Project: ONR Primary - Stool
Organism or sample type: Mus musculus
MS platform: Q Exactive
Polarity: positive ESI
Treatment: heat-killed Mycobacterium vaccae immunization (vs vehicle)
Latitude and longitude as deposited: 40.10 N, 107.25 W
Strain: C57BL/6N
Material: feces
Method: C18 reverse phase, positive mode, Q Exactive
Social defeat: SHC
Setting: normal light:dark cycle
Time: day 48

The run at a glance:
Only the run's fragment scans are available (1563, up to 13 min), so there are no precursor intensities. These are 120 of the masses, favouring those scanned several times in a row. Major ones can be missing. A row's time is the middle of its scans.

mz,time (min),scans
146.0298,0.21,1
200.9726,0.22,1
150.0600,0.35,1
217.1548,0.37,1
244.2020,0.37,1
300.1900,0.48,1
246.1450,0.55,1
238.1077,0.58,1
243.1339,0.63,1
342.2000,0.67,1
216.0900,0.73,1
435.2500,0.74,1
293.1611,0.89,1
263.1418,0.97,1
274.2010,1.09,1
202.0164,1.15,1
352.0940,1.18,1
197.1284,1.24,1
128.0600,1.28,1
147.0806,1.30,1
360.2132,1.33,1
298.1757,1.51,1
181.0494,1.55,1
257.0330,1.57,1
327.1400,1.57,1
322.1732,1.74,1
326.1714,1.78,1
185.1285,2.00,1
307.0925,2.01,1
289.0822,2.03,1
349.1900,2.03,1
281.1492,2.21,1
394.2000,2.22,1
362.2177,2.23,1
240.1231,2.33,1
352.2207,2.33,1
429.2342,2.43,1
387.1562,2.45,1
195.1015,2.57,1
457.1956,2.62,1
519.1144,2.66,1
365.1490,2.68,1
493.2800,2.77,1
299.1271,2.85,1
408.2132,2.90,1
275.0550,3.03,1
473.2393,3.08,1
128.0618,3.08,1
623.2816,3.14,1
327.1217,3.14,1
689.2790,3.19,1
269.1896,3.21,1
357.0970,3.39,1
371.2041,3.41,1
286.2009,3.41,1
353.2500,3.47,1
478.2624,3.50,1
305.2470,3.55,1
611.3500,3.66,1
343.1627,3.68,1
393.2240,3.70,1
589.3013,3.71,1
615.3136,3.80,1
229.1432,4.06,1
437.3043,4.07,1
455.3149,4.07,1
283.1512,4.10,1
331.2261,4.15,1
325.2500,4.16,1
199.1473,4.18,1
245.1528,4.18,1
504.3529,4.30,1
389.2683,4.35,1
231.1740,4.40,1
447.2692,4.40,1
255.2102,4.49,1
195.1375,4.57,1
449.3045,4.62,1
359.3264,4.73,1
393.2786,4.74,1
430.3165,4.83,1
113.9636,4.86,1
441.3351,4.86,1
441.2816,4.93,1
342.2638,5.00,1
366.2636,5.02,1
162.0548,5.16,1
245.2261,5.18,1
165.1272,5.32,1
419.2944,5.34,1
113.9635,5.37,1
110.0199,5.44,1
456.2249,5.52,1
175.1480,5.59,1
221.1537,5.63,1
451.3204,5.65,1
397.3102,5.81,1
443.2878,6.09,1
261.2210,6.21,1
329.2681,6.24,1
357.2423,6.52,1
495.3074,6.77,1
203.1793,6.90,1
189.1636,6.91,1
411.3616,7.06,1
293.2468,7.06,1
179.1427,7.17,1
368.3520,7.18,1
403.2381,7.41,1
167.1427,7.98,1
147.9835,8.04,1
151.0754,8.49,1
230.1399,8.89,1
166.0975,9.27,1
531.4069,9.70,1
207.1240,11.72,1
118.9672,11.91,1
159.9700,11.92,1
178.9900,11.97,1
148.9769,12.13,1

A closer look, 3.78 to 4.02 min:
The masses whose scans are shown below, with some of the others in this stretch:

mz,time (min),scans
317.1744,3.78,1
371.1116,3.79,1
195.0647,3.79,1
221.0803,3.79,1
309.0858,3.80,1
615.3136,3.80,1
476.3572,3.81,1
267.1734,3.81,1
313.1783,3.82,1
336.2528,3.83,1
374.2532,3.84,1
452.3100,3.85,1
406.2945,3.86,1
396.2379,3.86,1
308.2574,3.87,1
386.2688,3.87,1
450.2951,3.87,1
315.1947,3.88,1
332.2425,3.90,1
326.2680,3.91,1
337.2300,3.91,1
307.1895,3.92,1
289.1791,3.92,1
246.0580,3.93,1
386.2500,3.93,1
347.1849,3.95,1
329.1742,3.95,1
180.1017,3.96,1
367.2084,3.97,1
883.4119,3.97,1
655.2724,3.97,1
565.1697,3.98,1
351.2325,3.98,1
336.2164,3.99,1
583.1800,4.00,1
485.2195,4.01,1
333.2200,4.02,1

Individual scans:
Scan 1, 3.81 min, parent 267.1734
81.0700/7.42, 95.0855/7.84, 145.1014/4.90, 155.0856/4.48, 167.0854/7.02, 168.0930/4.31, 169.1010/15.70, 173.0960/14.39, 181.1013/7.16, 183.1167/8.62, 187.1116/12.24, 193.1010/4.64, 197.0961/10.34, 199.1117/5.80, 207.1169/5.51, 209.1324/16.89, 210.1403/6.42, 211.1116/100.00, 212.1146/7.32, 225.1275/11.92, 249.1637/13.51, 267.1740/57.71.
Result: The ion is C19H23O+. Confidence 0.99.

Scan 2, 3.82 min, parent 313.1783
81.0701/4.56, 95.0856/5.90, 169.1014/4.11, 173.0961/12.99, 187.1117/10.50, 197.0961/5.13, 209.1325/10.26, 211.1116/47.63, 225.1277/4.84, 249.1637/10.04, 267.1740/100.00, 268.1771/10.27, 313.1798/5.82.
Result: The ion is C20H25O3+. Confidence 1.00.

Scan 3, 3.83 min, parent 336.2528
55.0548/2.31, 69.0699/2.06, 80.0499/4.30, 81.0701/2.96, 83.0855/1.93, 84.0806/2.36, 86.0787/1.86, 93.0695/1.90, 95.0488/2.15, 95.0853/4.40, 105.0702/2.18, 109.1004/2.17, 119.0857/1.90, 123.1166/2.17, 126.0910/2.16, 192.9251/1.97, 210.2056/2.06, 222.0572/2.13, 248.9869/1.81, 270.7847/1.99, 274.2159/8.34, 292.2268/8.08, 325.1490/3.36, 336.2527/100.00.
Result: The ion is C20H34NO3+. Confidence 0.98.

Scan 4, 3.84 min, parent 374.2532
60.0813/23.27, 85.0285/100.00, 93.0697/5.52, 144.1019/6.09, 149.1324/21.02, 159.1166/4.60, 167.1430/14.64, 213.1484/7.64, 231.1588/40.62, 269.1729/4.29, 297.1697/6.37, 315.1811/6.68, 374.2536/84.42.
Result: acylcarnitine; CAR 12:1;O2; C19H35NO6; [M+H]+.

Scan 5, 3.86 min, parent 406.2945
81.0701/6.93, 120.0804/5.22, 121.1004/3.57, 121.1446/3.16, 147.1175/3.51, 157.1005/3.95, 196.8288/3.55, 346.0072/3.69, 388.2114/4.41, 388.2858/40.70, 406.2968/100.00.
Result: Ion C24H40NO4+, likely [M+H]+ of C24H39NO4; structure open. Confidence 0.92.
Structure candidates for C24H39NO4 [M+H]+, most likely first:
- CCCCCC(O)C=CC1C(O)CC2C1CC1CCCC(C(=O)O)(C3CCC3)N12, p=14%
- CC12CCC3C(CCC4CC(=O)C(=CN(CCO)CCO)CC43C)C1CCC2O, p=8%
- CC(CCC(=O)O)C1CCC2C3C(=NO)CC4CC(O)CCC4(C)C3CCC12C, p=4%
- CC(CCC(=O)O)C1CCC2C3NC(=O)CC4CC(O)CCC4(C)C3CCC12C, p=3%
- something else, p=71%

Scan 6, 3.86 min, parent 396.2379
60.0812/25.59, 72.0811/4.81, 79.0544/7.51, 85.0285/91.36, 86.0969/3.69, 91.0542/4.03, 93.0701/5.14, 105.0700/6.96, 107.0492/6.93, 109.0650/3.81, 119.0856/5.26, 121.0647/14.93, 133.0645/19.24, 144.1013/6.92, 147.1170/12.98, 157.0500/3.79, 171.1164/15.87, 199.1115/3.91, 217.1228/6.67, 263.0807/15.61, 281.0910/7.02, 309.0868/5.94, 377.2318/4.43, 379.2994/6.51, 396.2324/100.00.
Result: CAR 14:4;O2, C21H33NO6, [M+H]+; acylcarnitine by its class-specific fragments.

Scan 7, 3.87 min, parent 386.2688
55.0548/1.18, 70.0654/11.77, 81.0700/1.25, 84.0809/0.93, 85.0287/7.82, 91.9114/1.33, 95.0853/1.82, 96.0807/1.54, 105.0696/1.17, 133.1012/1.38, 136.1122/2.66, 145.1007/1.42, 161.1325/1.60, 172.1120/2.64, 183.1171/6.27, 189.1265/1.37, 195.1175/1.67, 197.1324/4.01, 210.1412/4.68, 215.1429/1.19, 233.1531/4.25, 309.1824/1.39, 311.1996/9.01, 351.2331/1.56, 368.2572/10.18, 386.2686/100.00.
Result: Tentative composition C24H36NO3+. Confidence 0.78.

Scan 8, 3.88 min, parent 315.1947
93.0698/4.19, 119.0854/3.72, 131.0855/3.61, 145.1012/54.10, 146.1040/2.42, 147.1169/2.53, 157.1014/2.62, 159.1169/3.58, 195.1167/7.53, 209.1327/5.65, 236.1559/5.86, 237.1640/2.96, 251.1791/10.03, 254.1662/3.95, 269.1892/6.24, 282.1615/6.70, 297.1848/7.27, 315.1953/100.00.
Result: The ion is C20H27O3+. Confidence 1.00. Likely class: Prenol lipids.

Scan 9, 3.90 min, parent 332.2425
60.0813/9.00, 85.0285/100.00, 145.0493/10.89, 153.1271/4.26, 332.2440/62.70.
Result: [M+H]+ of CAR 10:0;O, C17H33NO5 (rule-based lipid annotation).

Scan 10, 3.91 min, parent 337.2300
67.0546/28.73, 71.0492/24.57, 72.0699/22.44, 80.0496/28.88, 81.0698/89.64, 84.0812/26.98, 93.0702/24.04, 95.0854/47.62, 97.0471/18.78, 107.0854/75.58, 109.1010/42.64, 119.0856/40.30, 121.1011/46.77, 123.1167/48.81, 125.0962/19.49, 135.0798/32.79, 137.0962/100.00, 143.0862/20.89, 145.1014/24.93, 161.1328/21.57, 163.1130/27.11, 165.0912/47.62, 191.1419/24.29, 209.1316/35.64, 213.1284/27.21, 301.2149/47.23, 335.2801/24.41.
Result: By mass alone: 137.0962 C9H13O+, 123.1167 C9H15+, 107.0854 C8H11+, 95.0854 C7H11+, 81.0698 C6H9+. Candidate ion formulas, none certain: C19H33N2OS+, score 0.09. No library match.

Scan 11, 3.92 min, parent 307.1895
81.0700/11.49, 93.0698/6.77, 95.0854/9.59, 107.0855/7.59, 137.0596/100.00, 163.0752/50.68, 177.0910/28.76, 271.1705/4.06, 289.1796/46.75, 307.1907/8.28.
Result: The ion is C18H27O4+. Confidence 0.99.

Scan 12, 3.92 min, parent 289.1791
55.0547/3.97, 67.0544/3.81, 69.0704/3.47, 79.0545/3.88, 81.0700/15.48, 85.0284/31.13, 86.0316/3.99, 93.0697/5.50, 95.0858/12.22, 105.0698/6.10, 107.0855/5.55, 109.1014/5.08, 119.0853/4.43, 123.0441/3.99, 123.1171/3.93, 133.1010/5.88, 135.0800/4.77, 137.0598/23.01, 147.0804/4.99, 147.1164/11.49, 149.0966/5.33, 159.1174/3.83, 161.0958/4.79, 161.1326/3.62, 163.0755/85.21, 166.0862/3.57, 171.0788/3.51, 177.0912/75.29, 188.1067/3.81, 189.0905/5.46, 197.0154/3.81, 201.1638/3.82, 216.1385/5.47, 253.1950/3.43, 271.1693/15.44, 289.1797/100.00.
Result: The ion is C18H25O3+. Confidence 1.00.

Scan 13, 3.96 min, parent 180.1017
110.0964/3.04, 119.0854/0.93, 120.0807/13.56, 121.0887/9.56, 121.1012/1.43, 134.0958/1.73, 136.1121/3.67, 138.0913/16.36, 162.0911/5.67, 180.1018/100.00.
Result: The ion is C10H14NO2+. Confidence 0.99.

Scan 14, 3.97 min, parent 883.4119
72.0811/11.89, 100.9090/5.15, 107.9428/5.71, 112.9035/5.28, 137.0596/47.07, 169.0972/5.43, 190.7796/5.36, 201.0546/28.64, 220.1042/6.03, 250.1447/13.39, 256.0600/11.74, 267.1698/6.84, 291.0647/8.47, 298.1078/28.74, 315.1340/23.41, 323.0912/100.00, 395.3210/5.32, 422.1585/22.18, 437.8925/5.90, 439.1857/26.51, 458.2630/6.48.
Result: By mass alone: 169.0972 C8H13N2O2+, 72.0811 C4H10N+. No confident formula. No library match.

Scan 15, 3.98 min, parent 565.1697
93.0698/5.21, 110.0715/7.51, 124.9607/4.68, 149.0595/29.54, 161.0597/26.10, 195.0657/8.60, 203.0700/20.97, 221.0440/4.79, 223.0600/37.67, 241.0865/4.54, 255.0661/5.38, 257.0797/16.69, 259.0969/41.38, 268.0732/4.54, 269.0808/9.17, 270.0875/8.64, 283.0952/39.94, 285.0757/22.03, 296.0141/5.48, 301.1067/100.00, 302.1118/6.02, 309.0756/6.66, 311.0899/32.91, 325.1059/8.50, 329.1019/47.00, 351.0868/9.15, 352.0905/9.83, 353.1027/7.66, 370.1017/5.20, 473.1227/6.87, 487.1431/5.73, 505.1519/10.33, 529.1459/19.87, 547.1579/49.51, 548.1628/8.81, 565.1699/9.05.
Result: Ion C30H29O11+, likely [M+H]+ of C30H28O11; structure open. Confidence 0.90.

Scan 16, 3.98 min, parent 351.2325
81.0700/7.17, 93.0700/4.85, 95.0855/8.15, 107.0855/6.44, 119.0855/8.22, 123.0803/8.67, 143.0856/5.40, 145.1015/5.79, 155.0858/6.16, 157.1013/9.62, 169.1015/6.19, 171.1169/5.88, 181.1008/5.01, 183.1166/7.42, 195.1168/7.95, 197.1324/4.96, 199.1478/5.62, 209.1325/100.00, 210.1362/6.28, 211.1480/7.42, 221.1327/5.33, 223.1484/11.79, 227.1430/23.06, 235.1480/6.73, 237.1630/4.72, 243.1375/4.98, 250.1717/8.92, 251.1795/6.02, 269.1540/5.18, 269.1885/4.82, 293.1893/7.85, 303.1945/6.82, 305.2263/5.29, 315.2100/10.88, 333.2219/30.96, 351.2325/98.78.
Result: Tentative composition C24H31O2+. Confidence 0.73.

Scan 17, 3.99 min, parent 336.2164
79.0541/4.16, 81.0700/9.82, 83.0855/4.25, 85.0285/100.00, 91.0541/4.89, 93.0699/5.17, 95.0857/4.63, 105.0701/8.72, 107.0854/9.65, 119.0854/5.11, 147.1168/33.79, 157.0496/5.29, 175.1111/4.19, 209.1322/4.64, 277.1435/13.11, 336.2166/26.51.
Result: The ion is C19H30NO4+. Confidence 1.00. Likely class: Fatty Acyls.

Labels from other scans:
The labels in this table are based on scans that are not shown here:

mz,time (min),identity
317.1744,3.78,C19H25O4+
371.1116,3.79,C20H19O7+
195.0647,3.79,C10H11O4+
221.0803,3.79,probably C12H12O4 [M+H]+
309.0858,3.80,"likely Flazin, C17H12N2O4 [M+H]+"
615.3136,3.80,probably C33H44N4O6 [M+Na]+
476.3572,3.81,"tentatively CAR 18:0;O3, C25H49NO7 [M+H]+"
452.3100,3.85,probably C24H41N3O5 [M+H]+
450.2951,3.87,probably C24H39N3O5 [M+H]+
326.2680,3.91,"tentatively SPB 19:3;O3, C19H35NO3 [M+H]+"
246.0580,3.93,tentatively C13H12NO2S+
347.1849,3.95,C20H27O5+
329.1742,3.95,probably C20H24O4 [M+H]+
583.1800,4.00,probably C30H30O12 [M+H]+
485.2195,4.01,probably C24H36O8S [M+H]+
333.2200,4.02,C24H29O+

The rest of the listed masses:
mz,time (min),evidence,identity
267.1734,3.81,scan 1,C19H23O+
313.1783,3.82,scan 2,C20H25O3+
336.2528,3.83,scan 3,C20H34NO3+
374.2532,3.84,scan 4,"CAR 12:1;O2, C19H35NO6 [M+H]+"
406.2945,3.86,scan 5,probably C24H39NO4 [M+H]+
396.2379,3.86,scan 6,"CAR 14:4;O2, C21H33NO6 [M+H]+"
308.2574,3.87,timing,probably [M+H-H2O]+ of the molecule that gives 326.2680 (tentatively SPB 19:3;O3)
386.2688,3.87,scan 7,tentatively C24H36NO3+
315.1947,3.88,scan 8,C20H27O3+
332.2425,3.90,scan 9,"CAR 10:0;O, C17H33NO5 [M+H]+"
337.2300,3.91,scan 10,not assigned
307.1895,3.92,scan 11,C18H27O4+
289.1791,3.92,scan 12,C18H25O3+
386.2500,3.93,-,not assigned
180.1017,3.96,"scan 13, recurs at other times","C10H14NO2+ (perhaps background, or a peak's tail)"
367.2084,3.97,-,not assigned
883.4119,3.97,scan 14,not assigned
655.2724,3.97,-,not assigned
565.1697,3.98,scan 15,probably C30H28O11 [M+H]+
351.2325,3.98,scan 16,tentatively C24H31O2+
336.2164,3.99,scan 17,C19H30NO4+

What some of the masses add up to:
- At 3.91 min, 2 masses probably come from one molecule, tentatively SPB 19:3;O3 (C19H35NO3): 326.2680 [M+H]+ and 308.2574 [M+H-H2O]+.